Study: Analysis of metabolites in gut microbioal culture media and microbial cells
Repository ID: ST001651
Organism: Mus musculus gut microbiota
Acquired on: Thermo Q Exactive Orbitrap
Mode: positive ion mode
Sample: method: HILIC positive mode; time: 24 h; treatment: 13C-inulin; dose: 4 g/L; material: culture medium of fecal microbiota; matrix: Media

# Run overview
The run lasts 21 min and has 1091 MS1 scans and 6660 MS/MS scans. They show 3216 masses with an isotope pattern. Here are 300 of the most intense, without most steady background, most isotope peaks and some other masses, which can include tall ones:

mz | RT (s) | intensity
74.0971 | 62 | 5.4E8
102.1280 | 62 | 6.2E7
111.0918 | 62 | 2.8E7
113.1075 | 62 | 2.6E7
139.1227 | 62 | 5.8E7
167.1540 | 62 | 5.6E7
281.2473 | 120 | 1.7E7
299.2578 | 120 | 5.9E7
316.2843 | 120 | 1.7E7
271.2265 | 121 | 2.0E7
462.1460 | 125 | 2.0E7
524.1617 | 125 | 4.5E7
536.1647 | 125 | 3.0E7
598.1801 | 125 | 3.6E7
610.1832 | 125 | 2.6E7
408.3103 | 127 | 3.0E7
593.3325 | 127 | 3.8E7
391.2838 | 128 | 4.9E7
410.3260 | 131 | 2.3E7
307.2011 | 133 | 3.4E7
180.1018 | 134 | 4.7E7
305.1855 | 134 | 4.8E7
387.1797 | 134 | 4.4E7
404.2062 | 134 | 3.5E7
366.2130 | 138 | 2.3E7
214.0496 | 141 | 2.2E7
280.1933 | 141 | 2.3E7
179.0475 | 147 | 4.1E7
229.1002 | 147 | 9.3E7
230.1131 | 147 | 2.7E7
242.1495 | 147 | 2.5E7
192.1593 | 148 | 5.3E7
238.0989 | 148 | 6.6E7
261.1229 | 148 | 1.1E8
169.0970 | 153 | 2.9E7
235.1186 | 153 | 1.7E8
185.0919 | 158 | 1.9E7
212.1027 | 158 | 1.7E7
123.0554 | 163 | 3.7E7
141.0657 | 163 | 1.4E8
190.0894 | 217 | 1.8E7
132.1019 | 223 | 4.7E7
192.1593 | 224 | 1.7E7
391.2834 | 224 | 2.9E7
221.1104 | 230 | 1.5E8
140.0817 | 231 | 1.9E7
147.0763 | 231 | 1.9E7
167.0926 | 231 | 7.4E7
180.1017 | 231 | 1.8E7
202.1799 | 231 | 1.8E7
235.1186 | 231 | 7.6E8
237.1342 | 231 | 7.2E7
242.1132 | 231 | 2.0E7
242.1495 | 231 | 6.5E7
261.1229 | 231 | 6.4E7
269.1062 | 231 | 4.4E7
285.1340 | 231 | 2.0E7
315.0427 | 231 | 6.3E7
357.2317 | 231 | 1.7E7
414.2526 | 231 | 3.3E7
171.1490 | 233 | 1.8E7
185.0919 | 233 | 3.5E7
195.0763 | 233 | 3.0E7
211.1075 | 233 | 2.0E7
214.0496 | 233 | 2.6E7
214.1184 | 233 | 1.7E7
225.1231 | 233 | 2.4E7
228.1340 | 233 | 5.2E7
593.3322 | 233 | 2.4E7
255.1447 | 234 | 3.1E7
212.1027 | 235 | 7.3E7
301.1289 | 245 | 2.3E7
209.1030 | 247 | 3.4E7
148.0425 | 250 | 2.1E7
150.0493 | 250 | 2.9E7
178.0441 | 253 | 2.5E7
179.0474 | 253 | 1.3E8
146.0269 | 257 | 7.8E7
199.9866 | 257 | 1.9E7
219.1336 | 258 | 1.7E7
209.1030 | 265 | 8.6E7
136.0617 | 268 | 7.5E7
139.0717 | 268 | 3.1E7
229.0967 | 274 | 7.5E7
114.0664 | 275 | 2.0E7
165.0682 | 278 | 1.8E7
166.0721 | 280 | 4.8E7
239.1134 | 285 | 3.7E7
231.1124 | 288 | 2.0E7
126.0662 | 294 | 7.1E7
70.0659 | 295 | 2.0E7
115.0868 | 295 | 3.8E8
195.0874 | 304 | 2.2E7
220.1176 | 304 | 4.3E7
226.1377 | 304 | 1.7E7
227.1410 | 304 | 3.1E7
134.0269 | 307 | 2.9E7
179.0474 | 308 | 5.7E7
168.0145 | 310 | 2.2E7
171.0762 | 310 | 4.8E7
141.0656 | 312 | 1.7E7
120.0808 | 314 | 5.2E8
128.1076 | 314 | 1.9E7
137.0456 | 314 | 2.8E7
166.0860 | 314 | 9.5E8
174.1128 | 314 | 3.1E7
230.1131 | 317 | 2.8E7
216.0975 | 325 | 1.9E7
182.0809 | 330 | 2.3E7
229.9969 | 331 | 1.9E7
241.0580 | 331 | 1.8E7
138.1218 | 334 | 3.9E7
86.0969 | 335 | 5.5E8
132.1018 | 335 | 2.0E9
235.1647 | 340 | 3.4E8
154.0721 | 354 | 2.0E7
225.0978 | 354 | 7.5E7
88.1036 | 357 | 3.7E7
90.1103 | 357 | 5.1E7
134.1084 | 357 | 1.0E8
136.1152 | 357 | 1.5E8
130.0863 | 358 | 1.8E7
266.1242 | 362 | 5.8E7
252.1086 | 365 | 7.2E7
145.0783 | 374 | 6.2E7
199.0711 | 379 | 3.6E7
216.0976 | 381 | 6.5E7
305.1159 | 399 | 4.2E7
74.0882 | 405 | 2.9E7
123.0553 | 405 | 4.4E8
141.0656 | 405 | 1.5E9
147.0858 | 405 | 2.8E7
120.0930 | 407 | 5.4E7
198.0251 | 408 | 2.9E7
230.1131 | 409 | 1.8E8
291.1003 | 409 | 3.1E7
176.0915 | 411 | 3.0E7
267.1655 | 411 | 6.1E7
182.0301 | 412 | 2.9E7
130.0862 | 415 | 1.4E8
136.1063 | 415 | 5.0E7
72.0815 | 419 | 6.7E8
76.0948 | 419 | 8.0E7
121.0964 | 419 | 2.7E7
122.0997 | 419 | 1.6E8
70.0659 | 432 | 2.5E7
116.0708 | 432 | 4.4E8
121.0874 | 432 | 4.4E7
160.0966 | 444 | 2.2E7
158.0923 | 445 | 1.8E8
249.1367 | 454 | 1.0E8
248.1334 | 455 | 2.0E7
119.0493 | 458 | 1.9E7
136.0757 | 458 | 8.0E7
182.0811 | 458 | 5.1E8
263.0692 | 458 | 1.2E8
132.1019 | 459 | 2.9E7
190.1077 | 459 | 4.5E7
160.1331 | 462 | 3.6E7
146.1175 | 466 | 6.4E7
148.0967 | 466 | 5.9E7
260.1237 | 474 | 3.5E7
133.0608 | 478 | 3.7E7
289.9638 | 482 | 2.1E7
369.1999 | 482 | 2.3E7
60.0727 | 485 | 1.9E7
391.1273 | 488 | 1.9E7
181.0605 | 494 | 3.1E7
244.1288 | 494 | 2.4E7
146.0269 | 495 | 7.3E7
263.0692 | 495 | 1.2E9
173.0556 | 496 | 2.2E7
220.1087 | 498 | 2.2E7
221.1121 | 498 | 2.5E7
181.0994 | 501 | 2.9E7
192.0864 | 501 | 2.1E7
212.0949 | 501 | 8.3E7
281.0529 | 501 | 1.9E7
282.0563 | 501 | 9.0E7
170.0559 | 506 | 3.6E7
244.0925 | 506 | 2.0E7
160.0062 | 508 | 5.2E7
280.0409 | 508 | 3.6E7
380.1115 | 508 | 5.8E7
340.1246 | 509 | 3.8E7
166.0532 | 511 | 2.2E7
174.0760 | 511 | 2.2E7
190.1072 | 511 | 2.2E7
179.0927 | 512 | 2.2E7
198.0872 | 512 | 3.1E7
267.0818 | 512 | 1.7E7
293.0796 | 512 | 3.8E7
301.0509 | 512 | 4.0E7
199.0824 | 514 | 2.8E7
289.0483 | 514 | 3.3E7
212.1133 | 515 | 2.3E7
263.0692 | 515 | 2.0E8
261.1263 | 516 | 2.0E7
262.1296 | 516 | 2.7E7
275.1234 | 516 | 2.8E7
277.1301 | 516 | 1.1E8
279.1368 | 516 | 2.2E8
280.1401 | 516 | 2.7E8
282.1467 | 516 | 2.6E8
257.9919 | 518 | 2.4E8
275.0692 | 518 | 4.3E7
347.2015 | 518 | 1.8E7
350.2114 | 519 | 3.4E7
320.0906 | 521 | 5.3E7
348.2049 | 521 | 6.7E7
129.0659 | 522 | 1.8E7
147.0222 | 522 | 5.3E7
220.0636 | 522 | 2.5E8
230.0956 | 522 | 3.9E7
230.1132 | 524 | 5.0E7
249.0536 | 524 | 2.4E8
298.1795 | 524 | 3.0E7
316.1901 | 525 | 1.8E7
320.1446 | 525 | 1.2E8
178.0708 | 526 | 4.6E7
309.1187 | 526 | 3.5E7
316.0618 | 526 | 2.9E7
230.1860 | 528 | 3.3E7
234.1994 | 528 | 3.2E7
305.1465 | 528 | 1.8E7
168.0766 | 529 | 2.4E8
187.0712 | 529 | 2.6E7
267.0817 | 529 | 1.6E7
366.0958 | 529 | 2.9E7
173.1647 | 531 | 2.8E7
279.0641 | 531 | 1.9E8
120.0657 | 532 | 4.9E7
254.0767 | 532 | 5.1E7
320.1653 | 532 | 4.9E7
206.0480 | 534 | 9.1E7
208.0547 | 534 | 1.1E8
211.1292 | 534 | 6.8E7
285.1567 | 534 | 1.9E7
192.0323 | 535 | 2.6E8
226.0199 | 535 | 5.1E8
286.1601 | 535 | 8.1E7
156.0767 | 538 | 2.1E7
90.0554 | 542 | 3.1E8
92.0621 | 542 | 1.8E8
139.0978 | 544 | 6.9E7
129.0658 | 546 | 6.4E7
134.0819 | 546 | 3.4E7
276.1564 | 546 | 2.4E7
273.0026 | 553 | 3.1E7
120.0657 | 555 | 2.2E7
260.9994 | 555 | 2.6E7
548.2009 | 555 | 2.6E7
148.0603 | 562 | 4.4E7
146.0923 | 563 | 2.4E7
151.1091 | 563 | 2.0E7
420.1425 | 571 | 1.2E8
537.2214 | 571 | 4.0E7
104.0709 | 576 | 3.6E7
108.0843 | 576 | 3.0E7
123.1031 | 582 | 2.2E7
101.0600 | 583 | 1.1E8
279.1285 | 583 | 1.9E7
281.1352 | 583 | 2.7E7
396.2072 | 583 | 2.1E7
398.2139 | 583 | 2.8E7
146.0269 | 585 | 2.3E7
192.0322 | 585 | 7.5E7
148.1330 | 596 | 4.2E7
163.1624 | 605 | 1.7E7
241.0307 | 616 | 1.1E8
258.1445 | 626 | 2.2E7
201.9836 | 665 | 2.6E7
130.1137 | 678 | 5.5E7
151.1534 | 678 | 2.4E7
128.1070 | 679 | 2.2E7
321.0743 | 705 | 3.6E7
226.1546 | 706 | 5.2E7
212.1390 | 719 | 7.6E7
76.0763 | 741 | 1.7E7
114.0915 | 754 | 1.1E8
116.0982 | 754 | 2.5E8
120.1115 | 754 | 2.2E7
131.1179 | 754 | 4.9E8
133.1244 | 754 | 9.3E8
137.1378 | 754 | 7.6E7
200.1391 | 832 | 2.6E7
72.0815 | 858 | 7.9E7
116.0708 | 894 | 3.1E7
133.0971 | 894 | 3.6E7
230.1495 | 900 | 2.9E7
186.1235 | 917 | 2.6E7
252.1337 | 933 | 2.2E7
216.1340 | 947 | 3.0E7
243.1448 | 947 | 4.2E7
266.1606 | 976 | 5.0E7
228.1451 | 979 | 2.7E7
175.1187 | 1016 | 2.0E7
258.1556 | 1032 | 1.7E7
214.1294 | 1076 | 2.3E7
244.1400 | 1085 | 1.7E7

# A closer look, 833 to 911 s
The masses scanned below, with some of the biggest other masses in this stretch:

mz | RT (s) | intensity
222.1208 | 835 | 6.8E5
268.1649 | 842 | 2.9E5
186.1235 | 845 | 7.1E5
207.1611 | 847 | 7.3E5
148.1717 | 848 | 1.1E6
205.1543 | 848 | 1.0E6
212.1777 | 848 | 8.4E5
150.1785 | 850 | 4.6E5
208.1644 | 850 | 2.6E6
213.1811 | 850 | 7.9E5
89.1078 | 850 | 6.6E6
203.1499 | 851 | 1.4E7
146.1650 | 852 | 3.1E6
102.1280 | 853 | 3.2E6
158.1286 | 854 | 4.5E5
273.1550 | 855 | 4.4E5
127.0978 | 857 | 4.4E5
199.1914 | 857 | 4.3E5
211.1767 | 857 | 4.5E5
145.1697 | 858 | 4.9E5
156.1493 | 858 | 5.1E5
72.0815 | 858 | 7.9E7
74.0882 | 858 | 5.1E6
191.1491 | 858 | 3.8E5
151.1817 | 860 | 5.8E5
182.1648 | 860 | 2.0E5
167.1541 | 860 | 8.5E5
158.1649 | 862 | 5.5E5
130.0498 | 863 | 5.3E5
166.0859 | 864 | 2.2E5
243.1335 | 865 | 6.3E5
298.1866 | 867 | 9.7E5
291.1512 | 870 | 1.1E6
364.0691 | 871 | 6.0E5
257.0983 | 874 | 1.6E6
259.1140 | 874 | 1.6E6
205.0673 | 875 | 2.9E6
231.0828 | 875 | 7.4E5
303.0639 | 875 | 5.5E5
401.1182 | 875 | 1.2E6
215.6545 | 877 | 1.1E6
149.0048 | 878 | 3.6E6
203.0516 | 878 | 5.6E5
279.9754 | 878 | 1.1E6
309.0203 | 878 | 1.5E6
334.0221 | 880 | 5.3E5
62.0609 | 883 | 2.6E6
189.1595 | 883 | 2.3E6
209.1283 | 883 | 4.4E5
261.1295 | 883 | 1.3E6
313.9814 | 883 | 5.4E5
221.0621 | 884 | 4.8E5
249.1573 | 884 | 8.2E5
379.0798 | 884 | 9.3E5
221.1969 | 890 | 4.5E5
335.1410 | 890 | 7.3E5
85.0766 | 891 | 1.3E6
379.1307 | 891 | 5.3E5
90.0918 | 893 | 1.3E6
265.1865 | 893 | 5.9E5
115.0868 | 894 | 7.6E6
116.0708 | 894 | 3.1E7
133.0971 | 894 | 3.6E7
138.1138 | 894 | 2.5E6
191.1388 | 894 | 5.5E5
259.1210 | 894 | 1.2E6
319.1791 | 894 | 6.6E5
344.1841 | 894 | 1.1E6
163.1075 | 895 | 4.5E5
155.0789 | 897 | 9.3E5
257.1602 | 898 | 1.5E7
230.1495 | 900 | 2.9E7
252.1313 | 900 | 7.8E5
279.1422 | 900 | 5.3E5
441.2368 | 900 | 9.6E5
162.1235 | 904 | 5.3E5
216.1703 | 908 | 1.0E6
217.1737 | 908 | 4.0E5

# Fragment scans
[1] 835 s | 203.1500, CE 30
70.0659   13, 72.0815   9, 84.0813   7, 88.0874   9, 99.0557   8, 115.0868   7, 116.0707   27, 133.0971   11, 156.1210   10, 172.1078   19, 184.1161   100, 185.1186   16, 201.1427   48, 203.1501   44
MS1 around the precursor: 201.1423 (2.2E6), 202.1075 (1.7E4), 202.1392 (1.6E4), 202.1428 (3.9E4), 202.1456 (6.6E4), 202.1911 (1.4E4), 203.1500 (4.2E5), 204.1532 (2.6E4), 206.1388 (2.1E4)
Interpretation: Composition C8H19N4O2+; not identified further. Some main peaks are unassigned, so the spectrum may be mixed.

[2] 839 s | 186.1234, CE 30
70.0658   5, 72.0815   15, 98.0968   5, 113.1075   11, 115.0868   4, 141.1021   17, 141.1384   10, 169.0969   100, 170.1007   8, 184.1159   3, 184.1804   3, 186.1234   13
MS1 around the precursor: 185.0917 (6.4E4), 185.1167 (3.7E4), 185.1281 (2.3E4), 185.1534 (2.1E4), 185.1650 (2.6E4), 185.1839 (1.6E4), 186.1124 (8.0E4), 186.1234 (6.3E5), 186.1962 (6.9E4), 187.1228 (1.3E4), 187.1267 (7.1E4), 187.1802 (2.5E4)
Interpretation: Composition C8H16N3O2+; not identified further.
Peak formulas, by exact mass: m/z 70.0658 C4H8N+; m/z 72.0815 C4H10N+; m/z 98.0968 C6H12N+; m/z 113.1075 C6H13N2+; m/z 115.0868 C5H11N2O+; m/z 141.1021 C7H13N2O+; m/z 169.0969 C8H13N2O2+; m/z 186.1234 C8H16N3O2+ precursor

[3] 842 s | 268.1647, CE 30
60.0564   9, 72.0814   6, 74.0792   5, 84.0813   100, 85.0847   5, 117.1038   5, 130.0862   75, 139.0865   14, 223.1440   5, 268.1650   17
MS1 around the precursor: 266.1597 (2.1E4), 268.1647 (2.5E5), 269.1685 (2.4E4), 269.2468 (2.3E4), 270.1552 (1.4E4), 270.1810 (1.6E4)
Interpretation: Ion formula probably C13H22N3O3+. Class: Carboxylic acids and derivatives.
Peak formulas, by exact mass: m/z 72.0814 C4H10N+; m/z 84.0813 C5H10N+; m/z 130.0862 C6H12NO2+; m/z 139.0865 C7H11N2O+; m/z 223.1440 C12H19N2O2+

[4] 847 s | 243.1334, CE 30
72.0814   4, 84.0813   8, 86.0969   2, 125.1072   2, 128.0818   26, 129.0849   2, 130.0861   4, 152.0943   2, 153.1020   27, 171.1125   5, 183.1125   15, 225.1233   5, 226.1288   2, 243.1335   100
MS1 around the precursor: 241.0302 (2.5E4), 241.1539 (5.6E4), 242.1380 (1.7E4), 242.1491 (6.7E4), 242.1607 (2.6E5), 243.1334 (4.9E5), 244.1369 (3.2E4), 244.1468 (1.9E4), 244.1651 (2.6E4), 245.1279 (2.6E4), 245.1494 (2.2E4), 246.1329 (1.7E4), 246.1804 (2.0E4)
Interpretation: Ion formula probably C11H19N2O4+.
Peak formulas, by exact mass: m/z 72.0814 C4H10N+; m/z 84.0813 C5H10N+; m/z 86.0969 C5H12N+; m/z 125.1072 C7H13N2+; m/z 153.1020 C8H13N2O+; m/z 171.1125 C8H15N2O2+; m/z 183.1125 C9H15N2O2+; m/z 225.1233 C11H17N2O3+; m/z 243.1335 C11H19N2O4+ precursor

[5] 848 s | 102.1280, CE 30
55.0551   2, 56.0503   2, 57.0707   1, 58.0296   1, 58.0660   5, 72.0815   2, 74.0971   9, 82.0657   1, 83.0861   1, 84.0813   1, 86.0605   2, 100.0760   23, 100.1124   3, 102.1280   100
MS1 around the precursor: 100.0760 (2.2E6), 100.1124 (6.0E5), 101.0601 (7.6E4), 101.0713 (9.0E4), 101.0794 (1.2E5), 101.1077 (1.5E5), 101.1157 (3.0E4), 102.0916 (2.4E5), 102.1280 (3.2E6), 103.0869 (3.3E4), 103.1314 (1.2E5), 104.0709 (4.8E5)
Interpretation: Ion formula probably C6H16N+.

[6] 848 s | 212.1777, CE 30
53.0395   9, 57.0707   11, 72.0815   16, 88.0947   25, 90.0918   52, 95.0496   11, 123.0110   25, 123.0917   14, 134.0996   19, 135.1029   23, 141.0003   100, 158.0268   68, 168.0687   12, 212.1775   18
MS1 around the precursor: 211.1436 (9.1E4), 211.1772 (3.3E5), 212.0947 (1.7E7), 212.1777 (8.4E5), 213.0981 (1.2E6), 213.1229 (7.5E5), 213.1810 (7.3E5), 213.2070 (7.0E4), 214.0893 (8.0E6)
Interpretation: Small ions: 123.0917 C7H11N2+, 95.0496 C6H7O+, 90.0918 C4H12NO+, 72.0815 C4H10N+. The spectrum may be mixed.

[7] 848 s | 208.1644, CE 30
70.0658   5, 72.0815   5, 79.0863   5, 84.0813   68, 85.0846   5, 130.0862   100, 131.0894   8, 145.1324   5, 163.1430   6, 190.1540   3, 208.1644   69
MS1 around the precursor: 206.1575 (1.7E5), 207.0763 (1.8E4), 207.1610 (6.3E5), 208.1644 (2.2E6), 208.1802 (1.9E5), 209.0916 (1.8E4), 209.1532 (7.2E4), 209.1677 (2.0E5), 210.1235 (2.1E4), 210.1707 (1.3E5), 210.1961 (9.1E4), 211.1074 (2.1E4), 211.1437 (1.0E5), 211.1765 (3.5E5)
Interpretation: Not annotated.

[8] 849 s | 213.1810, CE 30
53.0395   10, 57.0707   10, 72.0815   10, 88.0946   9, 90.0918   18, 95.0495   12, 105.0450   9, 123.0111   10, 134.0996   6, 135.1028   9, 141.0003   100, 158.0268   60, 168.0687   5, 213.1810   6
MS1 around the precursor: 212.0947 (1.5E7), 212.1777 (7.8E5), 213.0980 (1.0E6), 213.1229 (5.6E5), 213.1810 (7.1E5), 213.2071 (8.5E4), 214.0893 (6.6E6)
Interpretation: Unassigned. The spectrum may be mixed.

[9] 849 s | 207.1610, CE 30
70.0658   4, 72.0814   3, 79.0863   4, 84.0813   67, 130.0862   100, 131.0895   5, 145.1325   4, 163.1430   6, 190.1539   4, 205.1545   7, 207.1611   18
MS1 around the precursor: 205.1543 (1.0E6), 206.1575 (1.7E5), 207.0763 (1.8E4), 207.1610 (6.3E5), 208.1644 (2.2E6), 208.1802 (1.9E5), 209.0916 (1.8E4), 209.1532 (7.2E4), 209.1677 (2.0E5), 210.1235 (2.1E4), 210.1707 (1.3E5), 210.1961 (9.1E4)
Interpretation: Small ions: 84.0813 C5H10N+.

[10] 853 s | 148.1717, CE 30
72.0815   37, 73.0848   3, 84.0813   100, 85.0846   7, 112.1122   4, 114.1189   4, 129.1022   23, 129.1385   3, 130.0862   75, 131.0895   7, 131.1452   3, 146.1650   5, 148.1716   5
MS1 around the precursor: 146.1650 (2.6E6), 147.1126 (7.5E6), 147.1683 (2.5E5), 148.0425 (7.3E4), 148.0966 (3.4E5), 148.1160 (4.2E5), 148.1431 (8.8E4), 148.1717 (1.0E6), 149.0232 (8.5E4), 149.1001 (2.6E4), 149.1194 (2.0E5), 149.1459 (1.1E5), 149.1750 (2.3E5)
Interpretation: Composition C7H20N3+; not identified further. The selected precursor is its M+2 isotope peak.

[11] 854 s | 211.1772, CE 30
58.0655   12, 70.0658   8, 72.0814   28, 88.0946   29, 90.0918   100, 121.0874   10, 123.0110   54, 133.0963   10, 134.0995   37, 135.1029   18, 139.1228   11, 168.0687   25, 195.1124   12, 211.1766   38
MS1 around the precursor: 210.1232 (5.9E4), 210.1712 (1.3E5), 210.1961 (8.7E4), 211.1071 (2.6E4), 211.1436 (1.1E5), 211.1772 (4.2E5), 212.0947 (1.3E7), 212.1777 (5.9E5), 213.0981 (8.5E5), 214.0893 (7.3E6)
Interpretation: Small ions: 139.1228 C8H15N2+, 90.0918 C4H12NO+, 72.0814 C4H10N+, 58.0655 C3H8N+.

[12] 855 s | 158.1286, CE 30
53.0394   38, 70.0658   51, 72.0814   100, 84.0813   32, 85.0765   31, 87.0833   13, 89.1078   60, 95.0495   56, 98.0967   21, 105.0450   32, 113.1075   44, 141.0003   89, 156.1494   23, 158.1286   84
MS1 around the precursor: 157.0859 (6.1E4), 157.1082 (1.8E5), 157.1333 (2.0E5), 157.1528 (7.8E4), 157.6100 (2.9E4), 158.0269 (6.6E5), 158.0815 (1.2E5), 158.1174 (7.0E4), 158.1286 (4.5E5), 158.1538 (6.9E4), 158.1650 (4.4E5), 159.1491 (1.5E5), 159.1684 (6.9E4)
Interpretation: Ion formula probably C7H16N3O+. Possibly formed in the source. The spectrum may be mixed.
Peak formulas, by exact mass: m/z 53.0394 C4H5+; m/z 70.0658 C4H8N+; m/z 72.0814 C4H10N+; m/z 84.0813 C5H10N+; m/z 85.0765 C4H9N2+; m/z 89.1078 C4H13N2+; m/z 98.0967 C6H12N+; m/z 113.1075 C6H13N2+; m/z 158.1286 C7H16N3O+ precursor

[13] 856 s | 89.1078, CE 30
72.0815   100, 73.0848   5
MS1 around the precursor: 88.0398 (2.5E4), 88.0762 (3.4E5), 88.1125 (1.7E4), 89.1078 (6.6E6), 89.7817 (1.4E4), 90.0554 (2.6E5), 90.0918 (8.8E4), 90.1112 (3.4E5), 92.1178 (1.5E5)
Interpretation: Ion C4H13N2+, likely [M+H]+ of C4H12N2; structure open. Class: Organonitrogen compounds.
Chance of each structure for C4H12N2 [M+H]+: Putrescine, NCCCCN 0.16; 1,1-Dimethylethylenediamine, CN(C)CCN 0.05; N-Ethylethylenediamine, CCNCCN 0.03; something else 0.76
Peak formulas, by exact mass: m/z 72.0815 C4H10N+

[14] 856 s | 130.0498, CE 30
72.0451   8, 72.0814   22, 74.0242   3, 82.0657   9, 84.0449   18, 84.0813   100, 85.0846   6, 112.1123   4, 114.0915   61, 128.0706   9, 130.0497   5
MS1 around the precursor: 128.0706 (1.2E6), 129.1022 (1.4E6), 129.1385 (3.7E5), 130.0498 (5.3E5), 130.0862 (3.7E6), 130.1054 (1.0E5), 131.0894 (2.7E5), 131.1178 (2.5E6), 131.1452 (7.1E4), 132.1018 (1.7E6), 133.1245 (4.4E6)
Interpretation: Ion formula probably C5H8NO3+. This scan alone may not settle the call. Some main peaks are unassigned, so the spectrum may be mixed. The spectrum may be mixed.

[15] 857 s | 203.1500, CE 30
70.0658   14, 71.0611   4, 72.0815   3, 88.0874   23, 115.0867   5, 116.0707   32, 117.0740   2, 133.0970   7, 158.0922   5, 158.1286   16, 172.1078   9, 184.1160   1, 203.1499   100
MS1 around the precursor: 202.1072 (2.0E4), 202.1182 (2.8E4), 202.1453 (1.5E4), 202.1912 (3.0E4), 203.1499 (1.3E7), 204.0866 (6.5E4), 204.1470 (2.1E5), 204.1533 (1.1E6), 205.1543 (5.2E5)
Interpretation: [M+H]+ of C8H18N4O2; best candidate, uncertain: Symmetric dimethylarginine, CN=C(NC)NCCCC(N)C(=O)O. Class: Carboxylic acids and derivatives.
Chance of each structure for C8H18N4O2 [M+H]+: Symmetric dimethylarginine, CN=C(NC)NCCCC(N)C(=O)O 0.53; N,N-dimethylarginine, [H]N=C(NCCCC(N)C(=O)O)N(C)C 0.12; something else 0.35
Peak formulas, by exact mass: m/z 70.0658 C4H8N+; m/z 71.0611 C3H7N2+; m/z 72.0815 C4H10N+; m/z 88.0874 C3H10N3+; m/z 115.0867 C5H11N2O+; m/z 116.0707 C5H10NO2+; m/z 133.0970 C5H13N2O2+; m/z 158.0922 C6H12N3O2+; m/z 158.1286 C7H16N3O+; m/z 172.1078 C7H14N3O2+; m/z 203.1499 C8H19N4O2+ precursor

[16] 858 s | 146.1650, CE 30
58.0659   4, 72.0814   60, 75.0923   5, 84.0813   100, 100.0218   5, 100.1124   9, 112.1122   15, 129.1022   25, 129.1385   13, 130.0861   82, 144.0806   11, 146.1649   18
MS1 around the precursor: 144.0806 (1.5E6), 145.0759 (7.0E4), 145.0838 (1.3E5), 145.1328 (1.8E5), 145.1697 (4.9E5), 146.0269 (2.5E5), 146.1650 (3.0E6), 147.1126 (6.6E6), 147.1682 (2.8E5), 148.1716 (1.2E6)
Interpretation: Composition C7H20N3+; not identified further. Some main peaks are unassigned, so the spectrum may be mixed.

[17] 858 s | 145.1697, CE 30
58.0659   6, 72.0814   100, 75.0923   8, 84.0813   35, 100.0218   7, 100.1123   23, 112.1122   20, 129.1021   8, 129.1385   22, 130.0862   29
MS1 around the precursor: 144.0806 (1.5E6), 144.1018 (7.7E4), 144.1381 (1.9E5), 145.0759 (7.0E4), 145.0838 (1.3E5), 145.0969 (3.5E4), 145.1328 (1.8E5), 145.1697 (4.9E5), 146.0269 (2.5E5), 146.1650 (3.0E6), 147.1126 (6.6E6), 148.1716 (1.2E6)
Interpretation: Composition C8H21N2+; not identified further. Class: Organonitrogen compounds.
Peak formulas, by exact mass: m/z 58.0659 C3H8N+; m/z 72.0814 C4H10N+; m/z 75.0923 C3H11N2+; m/z 100.1123 C6H14N+; m/z 129.1385 C7H17N2+

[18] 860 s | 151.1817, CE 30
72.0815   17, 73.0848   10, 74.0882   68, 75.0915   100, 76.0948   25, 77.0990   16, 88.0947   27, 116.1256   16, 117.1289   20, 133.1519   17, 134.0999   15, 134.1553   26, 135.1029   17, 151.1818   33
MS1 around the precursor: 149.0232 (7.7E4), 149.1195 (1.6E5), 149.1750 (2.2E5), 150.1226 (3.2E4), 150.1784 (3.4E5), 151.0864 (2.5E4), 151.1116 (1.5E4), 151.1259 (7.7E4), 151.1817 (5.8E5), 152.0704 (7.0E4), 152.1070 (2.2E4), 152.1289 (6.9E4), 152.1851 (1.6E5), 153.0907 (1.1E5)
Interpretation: Neutral losses: NH3 to 134.1553.

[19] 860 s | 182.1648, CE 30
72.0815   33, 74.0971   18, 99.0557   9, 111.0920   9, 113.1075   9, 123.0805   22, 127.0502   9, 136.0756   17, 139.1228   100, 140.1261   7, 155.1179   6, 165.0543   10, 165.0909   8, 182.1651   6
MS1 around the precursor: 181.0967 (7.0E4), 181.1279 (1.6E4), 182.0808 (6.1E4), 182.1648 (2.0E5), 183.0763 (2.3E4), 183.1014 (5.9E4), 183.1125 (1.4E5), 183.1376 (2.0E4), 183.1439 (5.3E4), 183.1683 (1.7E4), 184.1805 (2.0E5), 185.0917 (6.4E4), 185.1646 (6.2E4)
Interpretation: Ion C10H20N3+, likely [M+H]+ of C10H19N3; structure open.
Peak formulas, by exact mass: m/z 72.0815 C4H10N+; m/z 74.0971 C4H12N+; m/z 111.0920 C6H11N2+; m/z 113.1075 C6H13N2+; m/z 139.1228 C8H15N2+; m/z 182.1651 C10H20N3+ precursor

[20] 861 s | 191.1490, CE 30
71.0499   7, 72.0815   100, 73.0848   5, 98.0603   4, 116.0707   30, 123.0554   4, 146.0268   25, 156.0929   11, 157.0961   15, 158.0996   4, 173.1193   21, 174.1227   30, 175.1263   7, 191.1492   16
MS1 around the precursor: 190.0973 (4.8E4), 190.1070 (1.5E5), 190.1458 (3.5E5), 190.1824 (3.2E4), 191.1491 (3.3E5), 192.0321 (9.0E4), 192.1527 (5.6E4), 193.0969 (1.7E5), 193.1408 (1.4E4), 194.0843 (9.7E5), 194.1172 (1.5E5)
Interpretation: Neutral losses: NH3 to 174.1227. Small ions: 116.0707 C5H10NO2+, 72.0815 C4H10N+.

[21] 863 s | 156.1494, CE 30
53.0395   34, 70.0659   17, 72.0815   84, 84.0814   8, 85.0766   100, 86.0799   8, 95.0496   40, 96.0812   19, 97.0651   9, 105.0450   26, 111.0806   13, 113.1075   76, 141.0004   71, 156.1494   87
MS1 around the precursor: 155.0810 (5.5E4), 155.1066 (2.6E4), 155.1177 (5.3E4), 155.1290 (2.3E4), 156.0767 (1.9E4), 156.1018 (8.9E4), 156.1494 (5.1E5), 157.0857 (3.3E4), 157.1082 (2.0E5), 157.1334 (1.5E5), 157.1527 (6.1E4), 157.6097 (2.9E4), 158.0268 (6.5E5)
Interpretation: Ion formula probably C8H18N3+.
Peak formulas, by exact mass: m/z 53.0395 C4H5+; m/z 70.0659 C4H8N+; m/z 72.0815 C4H10N+; m/z 84.0814 C5H10N+; m/z 85.0766 C4H9N2+; m/z 96.0812 C6H10N+; m/z 113.1075 C6H13N2+; m/z 156.1494 C8H18N3+ precursor

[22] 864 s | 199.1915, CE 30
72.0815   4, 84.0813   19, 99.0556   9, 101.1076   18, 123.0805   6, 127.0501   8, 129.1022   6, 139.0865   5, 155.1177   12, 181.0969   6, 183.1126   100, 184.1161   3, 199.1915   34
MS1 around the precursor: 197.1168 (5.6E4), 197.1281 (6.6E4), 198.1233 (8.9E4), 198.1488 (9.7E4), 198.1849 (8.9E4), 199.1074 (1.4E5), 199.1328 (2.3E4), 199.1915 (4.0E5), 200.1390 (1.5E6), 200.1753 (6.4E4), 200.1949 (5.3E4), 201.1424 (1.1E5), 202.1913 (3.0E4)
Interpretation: Composition C10H23N4+; not identified further. Another ion of the same compound would help confirm this. Some main peaks are unassigned, so the spectrum may be mixed.

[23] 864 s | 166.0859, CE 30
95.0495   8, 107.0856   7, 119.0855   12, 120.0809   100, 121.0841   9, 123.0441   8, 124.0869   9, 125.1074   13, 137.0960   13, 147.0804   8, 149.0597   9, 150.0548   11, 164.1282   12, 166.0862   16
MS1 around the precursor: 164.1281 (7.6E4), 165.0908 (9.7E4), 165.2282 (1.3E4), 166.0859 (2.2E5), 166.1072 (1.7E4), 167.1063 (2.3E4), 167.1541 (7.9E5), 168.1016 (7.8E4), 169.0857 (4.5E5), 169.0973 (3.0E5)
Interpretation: [M+H]+ of C9H11NO2, probably Phenylalanine, NC(Cc1ccccc1)C(=O)O. Class: Carboxylic acids and derivatives.
Chance of each structure for C9H11NO2 [M+H]+: Phenylalanine, NC(Cc1ccccc1)C(=O)O 0.88; something else 0.12
Peak formulas, by exact mass: m/z 95.0495 C6H7O+; m/z 107.0856 C8H11+; m/z 120.0809 C8H10N+ phenylalanine immonium; m/z 123.0441 C7H7O2+; m/z 149.0597 C9H9O2+; m/z 150.0548 C8H8NO2+; m/z 166.0862 C9H12NO2+ precursor

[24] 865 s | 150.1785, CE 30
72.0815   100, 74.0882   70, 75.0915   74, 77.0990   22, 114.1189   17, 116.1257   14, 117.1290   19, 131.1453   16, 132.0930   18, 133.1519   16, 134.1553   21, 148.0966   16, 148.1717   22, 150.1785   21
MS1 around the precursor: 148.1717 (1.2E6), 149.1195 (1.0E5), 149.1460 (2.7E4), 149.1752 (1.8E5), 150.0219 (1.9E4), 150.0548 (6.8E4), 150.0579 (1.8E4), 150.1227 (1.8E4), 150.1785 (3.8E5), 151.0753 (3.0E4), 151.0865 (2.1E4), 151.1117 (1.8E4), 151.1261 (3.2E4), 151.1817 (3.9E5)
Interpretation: Neutral losses: NH3 to 133.1519.

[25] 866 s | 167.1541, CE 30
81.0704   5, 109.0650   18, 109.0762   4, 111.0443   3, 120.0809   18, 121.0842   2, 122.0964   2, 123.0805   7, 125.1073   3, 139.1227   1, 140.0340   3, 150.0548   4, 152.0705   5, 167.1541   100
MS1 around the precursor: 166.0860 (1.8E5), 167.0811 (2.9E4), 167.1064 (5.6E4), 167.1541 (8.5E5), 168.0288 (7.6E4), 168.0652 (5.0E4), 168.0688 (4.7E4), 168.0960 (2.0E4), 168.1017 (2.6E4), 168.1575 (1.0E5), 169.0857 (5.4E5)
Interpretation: Composition C10H19N2+; not identified further. Another ion of the same compound would help confirm this.

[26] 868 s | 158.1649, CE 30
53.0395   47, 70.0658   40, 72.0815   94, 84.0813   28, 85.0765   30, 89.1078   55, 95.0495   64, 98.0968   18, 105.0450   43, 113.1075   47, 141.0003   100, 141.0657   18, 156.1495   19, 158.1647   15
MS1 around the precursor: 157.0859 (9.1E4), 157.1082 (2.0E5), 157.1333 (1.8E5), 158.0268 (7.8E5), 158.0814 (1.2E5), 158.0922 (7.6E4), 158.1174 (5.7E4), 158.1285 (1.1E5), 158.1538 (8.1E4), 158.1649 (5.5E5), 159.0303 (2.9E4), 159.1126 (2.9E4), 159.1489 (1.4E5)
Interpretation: Composition C8H20N3+; not identified further. The spectrum may be mixed.
Peak formulas, by exact mass: m/z 53.0395 C4H5+; m/z 70.0658 C4H8N+; m/z 72.0815 C4H10N+; m/z 84.0813 C5H10N+; m/z 85.0765 C4H9N2+; m/z 89.1078 C4H13N2+; m/z 98.0968 C6H12N+; m/z 113.1075 C6H13N2+; m/z 158.1647 C8H20N3+ precursor

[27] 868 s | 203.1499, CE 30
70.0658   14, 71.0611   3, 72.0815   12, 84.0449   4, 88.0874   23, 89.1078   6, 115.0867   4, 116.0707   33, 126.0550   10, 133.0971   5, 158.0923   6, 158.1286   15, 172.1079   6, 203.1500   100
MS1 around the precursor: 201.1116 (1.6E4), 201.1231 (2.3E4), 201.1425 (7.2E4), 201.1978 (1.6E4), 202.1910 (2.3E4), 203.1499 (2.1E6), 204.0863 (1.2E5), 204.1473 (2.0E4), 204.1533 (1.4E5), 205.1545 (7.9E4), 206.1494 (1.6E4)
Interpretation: [M+H]+ of C8H18N4O2; best candidate, uncertain: Symmetric dimethylarginine, CN=C(NC)NCCCC(N)C(=O)O. Class: Carboxylic acids and derivatives.
Chance of each structure for C8H18N4O2 [M+H]+: Symmetric dimethylarginine, CN=C(NC)NCCCC(N)C(=O)O 0.51; N,N-dimethylarginine, [H]N=C(NCCCC(N)C(=O)O)N(C)C 0.12; something else 0.37
Peak formulas, by exact mass: m/z 70.0658 C4H8N+; m/z 71.0611 C3H7N2+; m/z 72.0815 C4H10N+; m/z 84.0449 C4H6NO+; m/z 88.0874 C3H10N3+; m/z 89.1078 C4H13N2+; m/z 115.0867 C5H11N2O+; m/z 116.0707 C5H10NO2+; m/z 133.0971 C5H13N2O2+; m/z 158.0923 C6H12N3O2+; m/z 158.1286 C7H16N3O+; m/z 172.1079 C7H14N3O2+

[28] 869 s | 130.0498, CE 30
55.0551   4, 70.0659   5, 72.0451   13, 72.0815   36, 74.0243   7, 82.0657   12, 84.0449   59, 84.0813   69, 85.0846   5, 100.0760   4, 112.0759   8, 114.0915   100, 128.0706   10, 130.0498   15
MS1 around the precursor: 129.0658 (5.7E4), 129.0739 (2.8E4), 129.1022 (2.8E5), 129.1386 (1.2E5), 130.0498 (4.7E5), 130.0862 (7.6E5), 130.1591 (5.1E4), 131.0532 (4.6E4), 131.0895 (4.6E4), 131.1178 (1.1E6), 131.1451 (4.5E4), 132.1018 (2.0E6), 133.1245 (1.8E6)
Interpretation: Ion C5H8NO3+, likely [M+H]+ of C5H7NO3; structure open. Some main peaks are unassigned, so the spectrum may be mixed. The spectrum may be mixed.

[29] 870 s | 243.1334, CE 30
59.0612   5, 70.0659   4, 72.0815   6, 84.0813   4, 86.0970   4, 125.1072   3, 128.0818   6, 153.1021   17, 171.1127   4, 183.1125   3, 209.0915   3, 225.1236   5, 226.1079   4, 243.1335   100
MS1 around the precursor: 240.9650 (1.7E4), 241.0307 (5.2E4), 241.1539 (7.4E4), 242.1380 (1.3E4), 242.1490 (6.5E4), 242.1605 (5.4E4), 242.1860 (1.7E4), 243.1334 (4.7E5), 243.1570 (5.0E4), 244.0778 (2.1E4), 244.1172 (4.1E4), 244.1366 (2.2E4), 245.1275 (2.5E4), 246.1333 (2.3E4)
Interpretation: Ion formula probably C11H19N2O4+.
Peak formulas, by exact mass: m/z 59.0612 C2H7N2+; m/z 70.0659 C4H8N+; m/z 72.0815 C4H10N+; m/z 84.0813 C5H10N+; m/z 86.0970 C5H12N+; m/z 125.1072 C7H13N2+; m/z 153.1021 C8H13N2O+; m/z 171.1127 C8H15N2O2+; m/z 183.1125 C9H15N2O2+; m/z 209.0915 C10H13N2O3+; m/z 225.1236 C11H17N2O3+; m/z 226.1079 C11H16NO4+; m/z 243.1335 C11H19N2O4+ precursor

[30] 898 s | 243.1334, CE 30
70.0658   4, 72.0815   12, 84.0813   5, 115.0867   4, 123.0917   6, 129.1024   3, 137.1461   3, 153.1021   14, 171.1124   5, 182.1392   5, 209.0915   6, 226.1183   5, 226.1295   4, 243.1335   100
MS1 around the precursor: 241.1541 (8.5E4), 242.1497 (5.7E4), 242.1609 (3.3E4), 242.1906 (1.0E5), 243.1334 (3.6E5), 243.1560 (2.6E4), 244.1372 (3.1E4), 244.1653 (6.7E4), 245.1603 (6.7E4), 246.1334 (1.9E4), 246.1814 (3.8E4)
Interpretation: Composition C11H19N2O4+; not identified further.
Peak formulas, by exact mass: m/z 70.0658 C4H8N+; m/z 72.0815 C4H10N+; m/z 84.0813 C5H10N+; m/z 115.0867 C5H11N2O+; m/z 123.0917 C7H11N2+; m/z 129.1024 C6H13N2O+; m/z 153.1021 C8H13N2O+; m/z 171.1124 C8H15N2O2+; m/z 209.0915 C10H13N2O3+; m/z 243.1335 C11H19N2O4+ precursor

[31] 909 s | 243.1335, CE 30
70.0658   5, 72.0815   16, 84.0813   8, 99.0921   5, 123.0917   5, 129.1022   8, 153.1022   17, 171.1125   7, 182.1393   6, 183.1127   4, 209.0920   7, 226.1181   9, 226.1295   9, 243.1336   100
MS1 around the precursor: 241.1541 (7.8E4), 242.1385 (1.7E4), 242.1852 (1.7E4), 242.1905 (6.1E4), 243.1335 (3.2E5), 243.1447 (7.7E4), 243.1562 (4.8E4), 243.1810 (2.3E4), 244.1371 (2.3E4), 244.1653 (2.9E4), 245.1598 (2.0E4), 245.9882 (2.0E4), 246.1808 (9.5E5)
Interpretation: Composition C11H19N2O4+; not identified further.
Peak formulas, by exact mass: m/z 70.0658 C4H8N+; m/z 72.0815 C4H10N+; m/z 84.0813 C5H10N+; m/z 99.0921 C5H11N2+; m/z 123.0917 C7H11N2+; m/z 129.1022 C6H13N2O+; m/z 153.1022 C8H13N2O+; m/z 171.1125 C8H15N2O2+; m/z 183.1127 C9H15N2O2+; m/z 209.0920 C10H13N2O3+; m/z 243.1336 C11H19N2O4+ precursor

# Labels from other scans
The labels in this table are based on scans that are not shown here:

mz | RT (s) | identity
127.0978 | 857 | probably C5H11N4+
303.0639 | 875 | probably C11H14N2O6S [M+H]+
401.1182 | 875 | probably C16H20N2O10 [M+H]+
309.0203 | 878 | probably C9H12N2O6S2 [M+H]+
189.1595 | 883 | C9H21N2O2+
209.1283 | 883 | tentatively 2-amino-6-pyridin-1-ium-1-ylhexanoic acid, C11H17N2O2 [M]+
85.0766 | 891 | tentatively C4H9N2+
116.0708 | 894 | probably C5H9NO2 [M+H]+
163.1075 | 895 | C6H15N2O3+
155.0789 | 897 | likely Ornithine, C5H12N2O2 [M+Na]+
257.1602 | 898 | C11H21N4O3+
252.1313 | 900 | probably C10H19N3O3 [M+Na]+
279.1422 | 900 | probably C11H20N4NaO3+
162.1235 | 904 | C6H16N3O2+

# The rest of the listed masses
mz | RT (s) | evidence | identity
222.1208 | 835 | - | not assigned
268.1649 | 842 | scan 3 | tentatively C13H22N3O3+
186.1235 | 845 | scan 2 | C8H16N3O2+
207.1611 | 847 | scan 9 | not assigned
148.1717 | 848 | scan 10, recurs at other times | perhaps an isotope peak of C7H20N3+ (perhaps background, or a peak's tail)
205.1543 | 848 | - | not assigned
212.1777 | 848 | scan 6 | not assigned
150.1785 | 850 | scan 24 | not assigned
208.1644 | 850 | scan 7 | not assigned
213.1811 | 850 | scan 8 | not assigned
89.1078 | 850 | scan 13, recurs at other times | probably C4H12N2 [M+H]+ (perhaps background, or a peak's tail)
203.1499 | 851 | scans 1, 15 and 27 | tentatively Symmetric dimethylarginine, C8H18N4O2 [M+H]+
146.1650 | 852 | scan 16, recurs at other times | probably C7H20N3+ (the spectrum may be mixed) (perhaps background, or a peak's tail)
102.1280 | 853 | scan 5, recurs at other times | tentatively C6H16N+ (perhaps background, or a peak's tail)
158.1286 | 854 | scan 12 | tentatively C7H16N3O+ (the spectrum may be mixed)
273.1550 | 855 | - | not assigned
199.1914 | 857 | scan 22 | probably C10H23N4+ (the spectrum may be mixed)
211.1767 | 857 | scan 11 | not assigned
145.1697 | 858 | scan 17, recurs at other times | C8H21N2+ (perhaps background, or a peak's tail)
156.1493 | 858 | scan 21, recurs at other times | tentatively C8H18N3+ (perhaps background, or a peak's tail)
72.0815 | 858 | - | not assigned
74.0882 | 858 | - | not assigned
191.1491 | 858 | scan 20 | not assigned
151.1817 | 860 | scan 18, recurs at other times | not assigned (perhaps background, or a peak's tail)
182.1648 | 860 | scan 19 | probably C10H19N3 [M+H]+
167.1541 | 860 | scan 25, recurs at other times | probably C10H19N2+ (perhaps background, or a peak's tail)
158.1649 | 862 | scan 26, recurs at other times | C8H20N3+ (the spectrum may be mixed) (perhaps background, or a peak's tail)
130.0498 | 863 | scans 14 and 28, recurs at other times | probably C5H7NO3 [M+H]+ (the spectrum may be mixed) (perhaps background, or a peak's tail)
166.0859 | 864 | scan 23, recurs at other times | likely Phenylalanine, C9H11NO2 [M+H]+ (perhaps background, or a peak's tail)
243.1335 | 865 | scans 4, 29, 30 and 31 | tentatively C11H19N2O4+
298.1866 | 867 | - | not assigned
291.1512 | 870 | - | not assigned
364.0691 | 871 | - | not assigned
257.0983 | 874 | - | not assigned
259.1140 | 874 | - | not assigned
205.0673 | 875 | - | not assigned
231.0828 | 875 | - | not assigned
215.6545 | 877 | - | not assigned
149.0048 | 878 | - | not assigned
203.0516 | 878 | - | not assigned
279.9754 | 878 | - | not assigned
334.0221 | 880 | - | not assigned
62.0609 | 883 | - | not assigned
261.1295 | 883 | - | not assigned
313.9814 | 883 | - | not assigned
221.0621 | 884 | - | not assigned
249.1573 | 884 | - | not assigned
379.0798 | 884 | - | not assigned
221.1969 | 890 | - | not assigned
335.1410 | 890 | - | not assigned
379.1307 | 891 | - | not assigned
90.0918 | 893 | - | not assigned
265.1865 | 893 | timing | probably [2M+H]+ of the molecule that gives 155.0789 (likely Ornithine)
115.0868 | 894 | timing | probably [M+H-H2O]+ of the molecule that gives 155.0789 (likely Ornithine)
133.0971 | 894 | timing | probably [M+H]+ of the molecule that gives 155.0789 (likely Ornithine)
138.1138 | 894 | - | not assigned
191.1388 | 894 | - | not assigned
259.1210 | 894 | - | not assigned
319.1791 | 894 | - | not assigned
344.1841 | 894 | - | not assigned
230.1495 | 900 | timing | probably [M+H]+ of the molecule that gives 252.1313 (C10H19N3O3)
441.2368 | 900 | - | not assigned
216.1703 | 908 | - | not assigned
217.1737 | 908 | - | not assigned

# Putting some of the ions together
- At 897 s, 4 masses probably come from one molecule, likely Ornithine (C5H12N2O2): 155.0789 [M+Na]+, 133.0971 [M+H]+, 115.0868 [M+H-H2O]+ and 265.1865 [2M+H]+.
- At 900 s, 2 masses probably come from one molecule, C10H19N3O3: 252.1313 [M+Na]+ and 230.1495 [M+H]+.